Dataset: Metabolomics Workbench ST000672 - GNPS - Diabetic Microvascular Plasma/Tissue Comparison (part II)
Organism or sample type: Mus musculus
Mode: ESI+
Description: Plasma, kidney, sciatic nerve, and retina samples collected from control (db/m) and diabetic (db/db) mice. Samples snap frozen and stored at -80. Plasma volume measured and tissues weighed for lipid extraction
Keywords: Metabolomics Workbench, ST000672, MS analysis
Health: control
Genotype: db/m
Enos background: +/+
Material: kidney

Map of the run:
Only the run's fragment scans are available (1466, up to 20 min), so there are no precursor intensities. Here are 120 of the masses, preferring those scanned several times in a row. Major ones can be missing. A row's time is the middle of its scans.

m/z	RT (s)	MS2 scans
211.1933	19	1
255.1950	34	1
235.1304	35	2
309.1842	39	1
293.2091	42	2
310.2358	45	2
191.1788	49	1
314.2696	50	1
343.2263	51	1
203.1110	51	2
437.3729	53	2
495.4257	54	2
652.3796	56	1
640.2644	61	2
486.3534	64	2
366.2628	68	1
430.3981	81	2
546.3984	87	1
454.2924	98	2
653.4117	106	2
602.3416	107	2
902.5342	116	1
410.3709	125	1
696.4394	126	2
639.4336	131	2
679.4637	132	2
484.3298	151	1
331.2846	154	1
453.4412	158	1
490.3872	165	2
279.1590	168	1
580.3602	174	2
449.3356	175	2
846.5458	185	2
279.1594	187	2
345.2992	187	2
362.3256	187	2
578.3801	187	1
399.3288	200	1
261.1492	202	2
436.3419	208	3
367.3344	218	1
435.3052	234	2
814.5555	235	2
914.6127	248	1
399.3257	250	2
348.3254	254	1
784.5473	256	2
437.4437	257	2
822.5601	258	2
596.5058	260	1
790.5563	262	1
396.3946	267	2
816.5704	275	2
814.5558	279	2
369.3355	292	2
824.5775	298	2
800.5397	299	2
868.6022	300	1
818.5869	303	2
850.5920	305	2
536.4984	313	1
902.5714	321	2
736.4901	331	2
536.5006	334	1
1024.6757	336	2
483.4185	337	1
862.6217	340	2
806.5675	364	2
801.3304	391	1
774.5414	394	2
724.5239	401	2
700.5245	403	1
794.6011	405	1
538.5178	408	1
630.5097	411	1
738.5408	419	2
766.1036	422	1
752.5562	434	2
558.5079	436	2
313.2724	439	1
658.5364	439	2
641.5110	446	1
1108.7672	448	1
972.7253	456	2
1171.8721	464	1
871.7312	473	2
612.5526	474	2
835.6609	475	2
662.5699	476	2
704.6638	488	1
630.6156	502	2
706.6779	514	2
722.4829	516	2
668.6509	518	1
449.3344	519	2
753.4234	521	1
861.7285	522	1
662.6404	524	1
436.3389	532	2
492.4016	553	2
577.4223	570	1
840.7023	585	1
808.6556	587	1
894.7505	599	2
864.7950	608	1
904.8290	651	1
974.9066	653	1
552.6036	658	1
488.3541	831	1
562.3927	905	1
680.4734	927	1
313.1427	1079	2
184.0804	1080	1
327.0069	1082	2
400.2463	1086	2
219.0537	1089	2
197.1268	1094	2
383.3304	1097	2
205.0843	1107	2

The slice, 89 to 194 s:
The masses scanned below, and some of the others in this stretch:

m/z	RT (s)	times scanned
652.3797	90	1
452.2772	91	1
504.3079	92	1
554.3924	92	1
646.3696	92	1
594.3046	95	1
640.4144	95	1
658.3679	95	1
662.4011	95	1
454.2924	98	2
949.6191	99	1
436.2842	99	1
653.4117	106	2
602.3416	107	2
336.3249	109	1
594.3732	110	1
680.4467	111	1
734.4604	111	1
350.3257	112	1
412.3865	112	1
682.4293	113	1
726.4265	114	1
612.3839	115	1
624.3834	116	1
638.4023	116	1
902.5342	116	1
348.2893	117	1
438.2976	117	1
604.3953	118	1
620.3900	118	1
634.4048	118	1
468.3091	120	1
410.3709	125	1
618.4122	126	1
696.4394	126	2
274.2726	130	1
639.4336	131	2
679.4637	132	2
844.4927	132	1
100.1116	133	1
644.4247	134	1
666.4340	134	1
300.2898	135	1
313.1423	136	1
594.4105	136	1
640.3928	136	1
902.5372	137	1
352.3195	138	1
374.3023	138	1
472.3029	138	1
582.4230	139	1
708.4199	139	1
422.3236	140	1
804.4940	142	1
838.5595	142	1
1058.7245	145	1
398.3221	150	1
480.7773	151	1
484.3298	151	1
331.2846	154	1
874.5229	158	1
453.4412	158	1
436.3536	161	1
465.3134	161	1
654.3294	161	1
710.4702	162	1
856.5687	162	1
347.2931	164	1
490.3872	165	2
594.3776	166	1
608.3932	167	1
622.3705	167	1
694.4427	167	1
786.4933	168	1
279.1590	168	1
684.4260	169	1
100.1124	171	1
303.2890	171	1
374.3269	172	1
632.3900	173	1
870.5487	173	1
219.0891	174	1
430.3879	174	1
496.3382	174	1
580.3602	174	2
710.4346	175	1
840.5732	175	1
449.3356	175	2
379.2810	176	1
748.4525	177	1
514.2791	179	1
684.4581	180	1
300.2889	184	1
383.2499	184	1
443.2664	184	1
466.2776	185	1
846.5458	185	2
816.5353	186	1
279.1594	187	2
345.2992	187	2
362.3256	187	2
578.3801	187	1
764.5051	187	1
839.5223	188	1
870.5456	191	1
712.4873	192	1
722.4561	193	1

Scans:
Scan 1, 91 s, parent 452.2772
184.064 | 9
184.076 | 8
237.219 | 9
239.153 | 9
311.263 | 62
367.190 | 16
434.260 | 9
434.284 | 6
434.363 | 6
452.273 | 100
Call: Tentative composition C21H43NO7P+.

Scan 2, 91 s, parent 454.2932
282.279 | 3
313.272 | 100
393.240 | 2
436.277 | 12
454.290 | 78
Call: Lipid: LPE 16:0 (C21H44NO7P, [M+H]+).
Fragment ions:
313.272: C19H37O3+
454.290: C21H45NO7P+ precursor

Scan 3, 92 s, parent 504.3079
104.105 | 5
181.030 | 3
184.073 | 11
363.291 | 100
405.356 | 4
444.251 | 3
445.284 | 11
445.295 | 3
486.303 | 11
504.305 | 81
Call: Tentative composition C25H47NO7P+. This scan alone may not settle the call.
Fragment ions:
363.291: C23H39O3+
504.305: C25H47NO7P+ precursor

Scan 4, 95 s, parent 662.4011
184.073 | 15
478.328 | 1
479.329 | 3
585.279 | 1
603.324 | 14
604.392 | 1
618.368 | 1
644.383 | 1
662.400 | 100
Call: Tentative composition C33H61NO10P+.
Fragment ions:
479.329: C28H48O4P+
662.400: C33H61NO10P+ precursor

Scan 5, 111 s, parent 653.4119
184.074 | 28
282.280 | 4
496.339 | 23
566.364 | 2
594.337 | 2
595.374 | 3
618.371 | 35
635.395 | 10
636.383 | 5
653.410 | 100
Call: Tentative composition C31H62N2O10P+.
Fragment ions:
282.280: C18H36NO+
496.339: C24H51NO7P+
594.337: C28H53NO10P+ loss of C3H9N
595.374: C28H56N2O9P+ loss of C3H6O
636.383: C31H59NO10P+ loss of NH3
653.410: C31H62N2O10P+ precursor

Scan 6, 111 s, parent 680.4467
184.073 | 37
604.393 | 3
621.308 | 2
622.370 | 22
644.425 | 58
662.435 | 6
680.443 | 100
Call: Neutral losses: 2 H2O to 644.425. Formula candidates: C34H67NO10P+ 0.67. If right, neutral C34H66NO10P, [M+H]+. Under C34H67NO10P+: assigned ions: 662.435 C34H65NO9P+, 644.425 C34H63NO8P+, 622.370 C30H57NO10P+, 604.393 C31H59NO8P+.

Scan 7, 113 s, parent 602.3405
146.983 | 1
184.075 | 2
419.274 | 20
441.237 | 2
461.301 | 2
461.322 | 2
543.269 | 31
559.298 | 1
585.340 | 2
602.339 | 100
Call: Ion formula C28H54NNaO9P+; adduct and structure open.
Fragment ions:
441.237: C21H39NaO6P+
461.322: C26H46NaO5+
543.269: C25H45NaO9P+ loss of C3H9N
559.298: C26H49NaO9P+ loss of C2H5N
602.339: C28H54NNaO9P+ precursor

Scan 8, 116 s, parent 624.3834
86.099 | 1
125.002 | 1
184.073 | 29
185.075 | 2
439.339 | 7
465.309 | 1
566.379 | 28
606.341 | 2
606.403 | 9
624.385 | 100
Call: C30H59NO10P+; most likely C30H58NO10P as [M+H]+. No structure assigned. Class: Glycerophospholipids.
Fragment ions:
439.339: C26H47O5+
566.379: C28H57NO8P+ loss of C2H2O2
624.385: C30H59NO10P+ precursor

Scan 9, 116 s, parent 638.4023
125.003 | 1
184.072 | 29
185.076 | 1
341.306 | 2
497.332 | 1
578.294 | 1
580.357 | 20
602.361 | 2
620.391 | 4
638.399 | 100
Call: Formula candidates: C31H61NO10P+ 0.66. If right, neutral C31H60NO10P, [M+H]+. Under C31H61NO10P+: assigned ions: 620.391 C31H59NO9P+, 580.357 C28H55NO9P+, 341.306 C21H41O3+.

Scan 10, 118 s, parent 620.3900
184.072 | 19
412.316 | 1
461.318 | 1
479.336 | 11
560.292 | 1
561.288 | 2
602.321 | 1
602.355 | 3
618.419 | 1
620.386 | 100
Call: Formula candidates: C31H59NO9P+ 0.16.

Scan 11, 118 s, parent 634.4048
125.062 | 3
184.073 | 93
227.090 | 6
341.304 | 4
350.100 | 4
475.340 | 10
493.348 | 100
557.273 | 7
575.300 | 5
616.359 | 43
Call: Tentative composition C32H61NO9P+.

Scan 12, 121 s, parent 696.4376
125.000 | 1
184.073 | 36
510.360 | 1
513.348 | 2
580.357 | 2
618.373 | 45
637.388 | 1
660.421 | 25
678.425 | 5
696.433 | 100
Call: Neutral losses: 2 H2O to 660.421. Formula candidates: C41H63NO6P+ 0.29.

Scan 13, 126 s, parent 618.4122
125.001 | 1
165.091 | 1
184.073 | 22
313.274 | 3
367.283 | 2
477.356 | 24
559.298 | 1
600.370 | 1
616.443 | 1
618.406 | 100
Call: Level 3: PC 24:2 | C32H60NO8P | [M+H]+.
Fragment ions:
165.091: C10H13O2+
313.274: C19H37O3+
367.283: C22H39O4+
477.356: C29H49O5+

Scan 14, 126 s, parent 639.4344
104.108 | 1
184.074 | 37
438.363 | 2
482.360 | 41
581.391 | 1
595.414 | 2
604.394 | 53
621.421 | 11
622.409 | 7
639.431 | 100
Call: Tentative composition C31H64N2O9P+.
Fragment ions:
482.360: C24H53NO6P+
604.394: C31H59NO8P+ loss of H2O + NH3
621.421: C31H62N2O8P+ loss of H2O
622.409: C31H61NO9P+ loss of NH3
639.431: C31H64N2O9P+ precursor

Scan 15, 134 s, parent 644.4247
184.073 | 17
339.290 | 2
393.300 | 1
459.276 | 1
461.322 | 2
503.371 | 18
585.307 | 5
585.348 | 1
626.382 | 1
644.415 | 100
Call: Level 3: PC 26:3 | C34H62NO8P | [M+H]+.
Fragment ions:
339.290: C21H39O3+
393.300: C24H41O4+
503.371: C31H51O5+

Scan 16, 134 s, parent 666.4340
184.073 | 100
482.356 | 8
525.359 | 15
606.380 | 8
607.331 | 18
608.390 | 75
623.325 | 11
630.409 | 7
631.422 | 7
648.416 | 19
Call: Tentative composition C33H65NO10P+.
Fragment ions:
525.359: C26H54O8P+
606.380: C30H57NO9P+ loss of C3H8O
608.390: C30H59NO9P+ loss of C3H6O
630.409: C33H61NO8P+ loss of 2 H2O

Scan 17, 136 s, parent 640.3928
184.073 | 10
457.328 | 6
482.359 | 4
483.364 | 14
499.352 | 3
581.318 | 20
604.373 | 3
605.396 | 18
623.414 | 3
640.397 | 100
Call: Lipid PC 24:2 (C32H60NO8P, [M+Na]+); chains and positions are not fixed.
Fragment ions:
581.318: C29H51NaO8P+ loss of C3H9N
640.397: C32H60NNaO8P+ precursor

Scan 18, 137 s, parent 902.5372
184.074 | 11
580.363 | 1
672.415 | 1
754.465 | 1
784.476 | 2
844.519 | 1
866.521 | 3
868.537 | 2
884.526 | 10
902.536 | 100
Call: Neutral losses: H2O to 884.526, 2 H2O to 866.521.

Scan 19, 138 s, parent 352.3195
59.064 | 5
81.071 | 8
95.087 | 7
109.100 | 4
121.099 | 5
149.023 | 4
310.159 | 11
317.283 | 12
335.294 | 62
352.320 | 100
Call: Ion formula C22H42NO2+; adduct and structure open.
Fragment ions:
81.071: C6H9+
109.100: C8H13+
317.283: C22H37O+ loss of H2O + NH3
335.294: C22H39O2+ loss of NH3
352.320: C22H42NO2+ precursor

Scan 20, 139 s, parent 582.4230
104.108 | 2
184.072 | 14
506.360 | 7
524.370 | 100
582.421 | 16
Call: Formula candidates: C35H56N3O4+ 0.10.

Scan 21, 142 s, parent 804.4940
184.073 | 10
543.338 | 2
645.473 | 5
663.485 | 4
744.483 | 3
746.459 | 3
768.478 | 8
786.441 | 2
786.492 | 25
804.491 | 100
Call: Neutral losses: H2O to 786.492, 2 H2O to 768.478.

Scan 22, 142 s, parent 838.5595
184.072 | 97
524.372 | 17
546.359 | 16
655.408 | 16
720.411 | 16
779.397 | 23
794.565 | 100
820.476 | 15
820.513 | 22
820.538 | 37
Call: Tentative composition C46H81NO10P+.
Fragment ions:
546.359: C28H53NO7P+
794.565: C45H81NO8P+ loss of CO2

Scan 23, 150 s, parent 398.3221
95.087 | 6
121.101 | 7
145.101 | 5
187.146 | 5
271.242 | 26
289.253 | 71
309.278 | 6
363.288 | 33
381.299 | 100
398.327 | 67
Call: C23H44NO4+; most likely C23H40O4 as [M+NH4]+. No structure assigned. Class: Glycerolipids.
Fragment ions:
95.087: C7H11+
121.101: C9H13+
145.101: C11H13+
271.242: C20H31+
289.253: C20H33O+
309.278: C20H37O2+ loss of C3H7NO2
363.288: C23H39O3+ loss of H2O + NH3
381.299: C23H41O4+ loss of NH3
398.327: C23H44NO4+ precursor

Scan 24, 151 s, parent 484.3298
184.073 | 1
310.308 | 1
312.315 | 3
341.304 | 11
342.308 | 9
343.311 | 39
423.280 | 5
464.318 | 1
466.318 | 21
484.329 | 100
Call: Neutral losses: C2H8NO4P to 343.311.

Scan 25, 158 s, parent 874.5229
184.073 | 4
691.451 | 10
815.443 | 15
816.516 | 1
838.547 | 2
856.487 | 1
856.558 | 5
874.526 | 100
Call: C46H78NNaO11P+; most likely C46H78NO11P as [M+Na]+. No structure assigned.
Fragment ions:
815.443: C43H69NaO11P+ loss of C3H9N
874.526: C46H78NNaO11P+ precursor

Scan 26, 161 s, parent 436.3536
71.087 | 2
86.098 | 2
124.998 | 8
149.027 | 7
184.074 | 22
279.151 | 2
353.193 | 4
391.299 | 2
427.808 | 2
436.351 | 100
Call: By mass alone: 86.098 C5H12N+, 71.087 C5H11+.

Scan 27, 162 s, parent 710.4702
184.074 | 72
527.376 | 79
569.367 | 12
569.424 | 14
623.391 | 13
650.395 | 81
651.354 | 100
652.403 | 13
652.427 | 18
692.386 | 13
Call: Level 4: C39H69NO8P+.
Fragment ions:
527.376: C33H51O5+
569.424: C36H57O5+

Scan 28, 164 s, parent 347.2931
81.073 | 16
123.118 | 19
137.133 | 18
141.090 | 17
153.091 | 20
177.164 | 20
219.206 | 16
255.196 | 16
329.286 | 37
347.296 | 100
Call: Formula candidates: C23H39O2+ 0.90. Under C23H39O2+: assigned product ions: 329.286 C23H37O+, 177.164 C13H21+, 153.091 C9H13O2+, 137.133 C10H17+, 123.118 C9H15+.

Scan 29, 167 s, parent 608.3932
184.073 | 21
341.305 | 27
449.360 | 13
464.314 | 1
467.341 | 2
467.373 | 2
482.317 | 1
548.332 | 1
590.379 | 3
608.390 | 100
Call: Ion formula C30H59NO9P+; adduct and structure open. Class: Glycerophospholipids.
Fragment ions:
341.305: C21H41O3+
449.360: C28H49O4+
464.314: C23H47NO6P+
467.341: C27H47O6+
467.373: C28H51O5+
548.332: C27H51NO8P+ loss of C3H8O
590.379: C30H57NO8P+ loss of H2O
608.390: C30H59NO9P+ precursor

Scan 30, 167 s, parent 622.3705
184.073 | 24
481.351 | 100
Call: Ion formula C30H57NO10P+; adduct and structure open. Class: Glycerophospholipids.
Fragment ions:
481.351: C28H49O6+

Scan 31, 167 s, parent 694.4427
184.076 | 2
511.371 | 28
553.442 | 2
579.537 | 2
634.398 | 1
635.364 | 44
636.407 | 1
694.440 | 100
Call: C36H66NNaO8P+; most likely C36H66NO8P as [M+Na]+. No structure assigned.
Fragment ions:
635.364: C33H57NaO8P+ loss of C3H9N
694.440: C36H66NNaO8P+ precursor

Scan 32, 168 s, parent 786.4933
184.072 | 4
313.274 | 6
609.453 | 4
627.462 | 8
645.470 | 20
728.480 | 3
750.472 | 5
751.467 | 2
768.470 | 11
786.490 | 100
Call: Tentative composition C41H73NO11P+.

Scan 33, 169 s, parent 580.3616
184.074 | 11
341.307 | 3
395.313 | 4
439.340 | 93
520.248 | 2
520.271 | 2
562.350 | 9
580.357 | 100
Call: Ion formula C28H55NO9P+; adduct and structure open. Class: Glycerophospholipids.
Fragment ions:
439.340: C26H47O5+
562.350: C28H53NO8P+ loss of H2O
580.357: C28H55NO9P+ precursor

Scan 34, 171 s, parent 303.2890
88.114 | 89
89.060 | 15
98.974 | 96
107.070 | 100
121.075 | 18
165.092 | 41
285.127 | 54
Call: By mass alone: 107.070 C4H11O3+, 89.060 C4H9O2+. Often a marker: 89.060 (polyethylene glycol unit); isomers are possible.

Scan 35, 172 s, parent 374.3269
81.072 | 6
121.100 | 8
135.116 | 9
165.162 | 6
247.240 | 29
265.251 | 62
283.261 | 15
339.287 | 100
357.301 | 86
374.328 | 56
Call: Lipid MG 18:1 (C21H40O4, [M+NH4]+); chains and positions are not fixed.
Fragment ions:
121.100: C9H13+
135.116: C10H15+
265.251: C18H33O+
339.287: C21H39O3+ loss of H2O + NH3
357.301: C21H41O4+ loss of NH3
374.328: C21H44NO4+ precursor

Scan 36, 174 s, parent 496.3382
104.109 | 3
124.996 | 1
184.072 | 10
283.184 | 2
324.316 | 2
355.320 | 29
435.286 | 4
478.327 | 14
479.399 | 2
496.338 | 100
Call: Ion formula C24H51NO7P+; adduct and structure open.
Fragment ions:
355.320: C22H43O3+
435.286: C22H44O6P+ loss of C2H7NO
478.327: C24H49NO6P+ loss of H2O
496.338: C24H51NO7P+ precursor

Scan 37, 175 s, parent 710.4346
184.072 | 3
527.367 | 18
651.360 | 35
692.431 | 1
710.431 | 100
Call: Tentatively the lipid PC 28:3;O (C36H66NO9P, [M+Na]+). This scan alone may not settle the call.
Fragment ions:
651.360: C33H57NaO9P+ loss of C3H9N
710.431: C36H66NNaO9P+ precursor

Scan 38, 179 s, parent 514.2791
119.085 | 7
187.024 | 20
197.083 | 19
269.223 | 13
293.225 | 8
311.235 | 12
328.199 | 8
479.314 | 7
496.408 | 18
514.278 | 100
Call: No confident match or formula.

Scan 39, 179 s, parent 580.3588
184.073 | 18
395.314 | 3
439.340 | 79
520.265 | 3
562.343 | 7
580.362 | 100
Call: Ion formula C28H55NO9P+; adduct and structure open.
Fragment ions:
439.340: C26H47O5+
580.362: C28H55NO9P+ precursor

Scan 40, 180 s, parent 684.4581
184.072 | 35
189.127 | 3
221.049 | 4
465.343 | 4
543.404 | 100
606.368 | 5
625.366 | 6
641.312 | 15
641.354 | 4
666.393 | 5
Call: C37H67NO8P+; most likely C37H66NO8P as [M+H]+. No structure assigned.

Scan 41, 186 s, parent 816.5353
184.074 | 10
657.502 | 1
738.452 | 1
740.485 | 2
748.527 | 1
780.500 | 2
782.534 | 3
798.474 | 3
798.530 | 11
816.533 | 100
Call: Tentative composition C43H79NO11P+.
Fragment ions:
740.485: C40H71NO9P+ loss of C3H8O2
798.530: C43H77NO10P+ loss of H2O
816.533: C43H79NO11P+ precursor

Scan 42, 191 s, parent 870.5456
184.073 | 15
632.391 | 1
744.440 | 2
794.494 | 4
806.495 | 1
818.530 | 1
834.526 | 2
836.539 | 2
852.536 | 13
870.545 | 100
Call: Neutral losses: H2O to 852.536, 2 H2O to 834.526.

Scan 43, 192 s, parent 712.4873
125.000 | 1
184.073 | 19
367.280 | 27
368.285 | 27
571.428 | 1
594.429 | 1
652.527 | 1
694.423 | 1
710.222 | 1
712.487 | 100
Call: Tentative composition C39H71NO8P+. Class: Glycerophospholipids.

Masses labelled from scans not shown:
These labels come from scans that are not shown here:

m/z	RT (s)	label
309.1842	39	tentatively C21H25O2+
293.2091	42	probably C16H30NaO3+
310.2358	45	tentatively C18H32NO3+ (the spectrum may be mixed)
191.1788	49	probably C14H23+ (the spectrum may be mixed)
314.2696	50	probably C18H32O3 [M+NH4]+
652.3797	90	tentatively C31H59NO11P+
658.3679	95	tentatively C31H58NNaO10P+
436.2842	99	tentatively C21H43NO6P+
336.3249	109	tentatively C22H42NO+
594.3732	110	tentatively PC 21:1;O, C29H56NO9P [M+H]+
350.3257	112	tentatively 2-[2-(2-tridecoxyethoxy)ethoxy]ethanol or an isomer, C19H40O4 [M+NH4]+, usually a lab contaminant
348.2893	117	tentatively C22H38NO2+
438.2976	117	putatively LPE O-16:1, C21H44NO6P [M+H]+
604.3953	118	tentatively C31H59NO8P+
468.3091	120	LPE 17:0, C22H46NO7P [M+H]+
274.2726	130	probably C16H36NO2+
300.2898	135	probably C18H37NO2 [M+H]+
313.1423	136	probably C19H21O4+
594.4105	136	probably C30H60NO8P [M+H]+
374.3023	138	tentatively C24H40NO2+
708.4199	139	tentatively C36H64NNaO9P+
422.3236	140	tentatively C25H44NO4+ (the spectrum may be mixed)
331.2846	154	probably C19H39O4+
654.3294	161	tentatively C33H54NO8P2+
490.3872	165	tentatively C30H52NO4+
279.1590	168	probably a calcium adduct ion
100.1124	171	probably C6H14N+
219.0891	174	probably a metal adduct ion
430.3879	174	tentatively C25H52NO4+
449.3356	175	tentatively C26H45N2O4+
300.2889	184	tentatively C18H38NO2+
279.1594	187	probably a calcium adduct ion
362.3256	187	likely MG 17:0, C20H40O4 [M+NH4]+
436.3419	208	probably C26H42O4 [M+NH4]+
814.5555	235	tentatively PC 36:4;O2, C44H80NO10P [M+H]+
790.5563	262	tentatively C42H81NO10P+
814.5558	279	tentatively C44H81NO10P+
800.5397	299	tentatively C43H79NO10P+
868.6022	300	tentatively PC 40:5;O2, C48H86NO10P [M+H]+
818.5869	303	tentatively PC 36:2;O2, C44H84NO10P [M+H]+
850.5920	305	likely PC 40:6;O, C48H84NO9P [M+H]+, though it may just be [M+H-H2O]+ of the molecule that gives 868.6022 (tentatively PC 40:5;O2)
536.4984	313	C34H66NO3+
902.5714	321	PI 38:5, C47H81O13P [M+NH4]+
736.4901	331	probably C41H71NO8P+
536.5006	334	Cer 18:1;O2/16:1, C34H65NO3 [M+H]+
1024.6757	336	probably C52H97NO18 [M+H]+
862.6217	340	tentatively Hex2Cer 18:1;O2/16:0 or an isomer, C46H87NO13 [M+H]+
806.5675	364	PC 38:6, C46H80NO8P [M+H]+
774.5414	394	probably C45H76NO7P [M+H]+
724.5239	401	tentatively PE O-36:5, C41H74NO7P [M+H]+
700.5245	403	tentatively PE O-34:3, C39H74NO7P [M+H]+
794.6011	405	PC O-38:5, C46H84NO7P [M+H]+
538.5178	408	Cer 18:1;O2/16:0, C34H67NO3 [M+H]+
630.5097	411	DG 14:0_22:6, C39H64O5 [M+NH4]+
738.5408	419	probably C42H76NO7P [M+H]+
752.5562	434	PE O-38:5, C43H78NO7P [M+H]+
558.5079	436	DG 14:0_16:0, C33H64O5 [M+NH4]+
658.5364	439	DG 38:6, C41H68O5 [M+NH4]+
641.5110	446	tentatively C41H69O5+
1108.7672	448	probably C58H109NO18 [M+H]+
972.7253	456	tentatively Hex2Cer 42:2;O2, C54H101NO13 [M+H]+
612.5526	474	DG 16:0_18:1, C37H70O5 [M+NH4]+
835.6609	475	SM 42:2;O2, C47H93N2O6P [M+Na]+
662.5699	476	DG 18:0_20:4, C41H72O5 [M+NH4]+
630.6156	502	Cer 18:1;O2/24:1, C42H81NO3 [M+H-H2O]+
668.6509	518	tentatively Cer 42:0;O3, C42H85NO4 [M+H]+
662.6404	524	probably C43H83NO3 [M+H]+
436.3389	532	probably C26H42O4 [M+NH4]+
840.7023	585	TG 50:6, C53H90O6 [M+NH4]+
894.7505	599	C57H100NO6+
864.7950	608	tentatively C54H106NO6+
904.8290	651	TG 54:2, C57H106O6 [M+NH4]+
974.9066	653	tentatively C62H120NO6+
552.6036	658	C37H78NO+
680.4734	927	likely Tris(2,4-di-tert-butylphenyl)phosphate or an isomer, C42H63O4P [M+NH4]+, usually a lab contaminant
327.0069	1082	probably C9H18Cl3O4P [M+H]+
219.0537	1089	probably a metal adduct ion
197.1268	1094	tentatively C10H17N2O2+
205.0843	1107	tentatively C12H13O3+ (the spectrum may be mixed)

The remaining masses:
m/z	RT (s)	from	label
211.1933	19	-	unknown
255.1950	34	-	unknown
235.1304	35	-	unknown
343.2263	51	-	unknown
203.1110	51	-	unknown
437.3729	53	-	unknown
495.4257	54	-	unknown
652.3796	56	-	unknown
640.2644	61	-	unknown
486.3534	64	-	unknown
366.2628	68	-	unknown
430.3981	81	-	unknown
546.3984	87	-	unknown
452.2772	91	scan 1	tentatively C21H43NO7P+
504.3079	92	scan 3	tentatively C25H47NO7P+
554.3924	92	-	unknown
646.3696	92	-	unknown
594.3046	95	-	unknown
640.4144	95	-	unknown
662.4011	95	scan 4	tentatively C33H61NO10P+
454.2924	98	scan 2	LPE 16:0, C21H44NO7P [M+H]+
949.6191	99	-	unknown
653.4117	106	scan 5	tentatively C31H62N2O10P+
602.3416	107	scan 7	C28H54NNaO9P+
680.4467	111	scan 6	unknown
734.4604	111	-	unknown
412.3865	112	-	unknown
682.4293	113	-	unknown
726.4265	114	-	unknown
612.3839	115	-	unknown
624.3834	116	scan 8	probably C30H58NO10P [M+H]+
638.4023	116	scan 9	unknown
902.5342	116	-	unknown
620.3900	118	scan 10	unknown
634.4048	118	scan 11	tentatively C32H61NO9P+
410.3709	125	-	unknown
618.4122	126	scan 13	PC 24:2, C32H60NO8P [M+H]+
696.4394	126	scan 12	unknown
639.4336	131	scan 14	tentatively C31H64N2O9P+
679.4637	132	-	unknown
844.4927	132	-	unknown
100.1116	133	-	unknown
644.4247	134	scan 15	PC 26:3, C34H62NO8P [M+H]+
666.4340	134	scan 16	tentatively C33H65NO10P+
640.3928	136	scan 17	PC 24:2, C32H60NO8P [M+Na]+
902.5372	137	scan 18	unknown
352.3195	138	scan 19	C22H42NO2+
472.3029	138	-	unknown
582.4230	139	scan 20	unknown
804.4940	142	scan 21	unknown
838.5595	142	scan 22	tentatively C46H81NO10P+
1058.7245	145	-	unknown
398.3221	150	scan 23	probably C23H40O4 [M+NH4]+
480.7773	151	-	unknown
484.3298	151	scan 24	unknown
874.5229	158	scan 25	probably C46H78NO11P [M+Na]+
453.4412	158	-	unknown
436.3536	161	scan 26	unknown
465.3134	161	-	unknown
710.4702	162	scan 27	C39H69NO8P+
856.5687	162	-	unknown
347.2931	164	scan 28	unknown
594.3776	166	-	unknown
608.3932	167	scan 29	C30H59NO9P+
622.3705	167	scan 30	C30H57NO10P+
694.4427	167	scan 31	probably C36H66NO8P [M+Na]+
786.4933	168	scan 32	tentatively C41H73NO11P+
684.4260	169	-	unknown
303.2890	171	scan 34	unknown
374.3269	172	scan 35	MG 18:1, C21H40O4 [M+NH4]+
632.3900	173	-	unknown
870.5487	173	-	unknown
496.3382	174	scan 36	C24H51NO7P+
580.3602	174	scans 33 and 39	C28H55NO9P+
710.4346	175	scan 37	tentatively PC 28:3;O, C36H66NO9P [M+Na]+
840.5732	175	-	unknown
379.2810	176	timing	probably [M+Na]+ of the molecule that gives 374.3269 (MG 18:1)
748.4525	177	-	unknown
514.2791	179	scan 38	unknown
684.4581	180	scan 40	probably C37H66NO8P [M+H]+
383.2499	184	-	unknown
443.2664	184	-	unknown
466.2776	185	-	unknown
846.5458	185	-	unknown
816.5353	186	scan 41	tentatively C43H79NO11P+
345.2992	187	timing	probably [M+H]+ of the molecule that gives 362.3256 (likely MG 17:0)
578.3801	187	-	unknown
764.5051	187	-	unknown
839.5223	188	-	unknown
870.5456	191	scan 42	unknown
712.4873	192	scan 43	tentatively C39H71NO8P+
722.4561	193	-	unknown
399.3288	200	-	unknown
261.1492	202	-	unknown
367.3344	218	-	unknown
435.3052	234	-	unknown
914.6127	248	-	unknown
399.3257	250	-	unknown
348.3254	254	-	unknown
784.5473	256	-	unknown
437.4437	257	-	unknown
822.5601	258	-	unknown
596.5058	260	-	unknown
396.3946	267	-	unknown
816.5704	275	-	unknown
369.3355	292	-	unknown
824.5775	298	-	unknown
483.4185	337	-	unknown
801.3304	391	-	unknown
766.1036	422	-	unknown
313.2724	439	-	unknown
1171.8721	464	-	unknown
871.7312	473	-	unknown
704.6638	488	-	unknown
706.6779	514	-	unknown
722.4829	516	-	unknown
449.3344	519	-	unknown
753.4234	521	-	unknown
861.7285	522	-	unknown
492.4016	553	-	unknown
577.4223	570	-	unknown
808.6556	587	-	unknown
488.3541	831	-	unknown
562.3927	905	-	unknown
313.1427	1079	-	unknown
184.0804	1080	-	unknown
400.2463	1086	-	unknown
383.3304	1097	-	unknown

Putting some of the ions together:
- At 172 s, 2 masses probably come from one molecule, MG 18:1 (C21H40O4): 374.3269 [M+NH4]+ and 379.2810 [M+Na]+.
- At 187 s, 2 masses probably come from one molecule, likely MG 17:0 (C20H40O4): 362.3256 [M+NH4]+ and 345.2992 [M+H]+.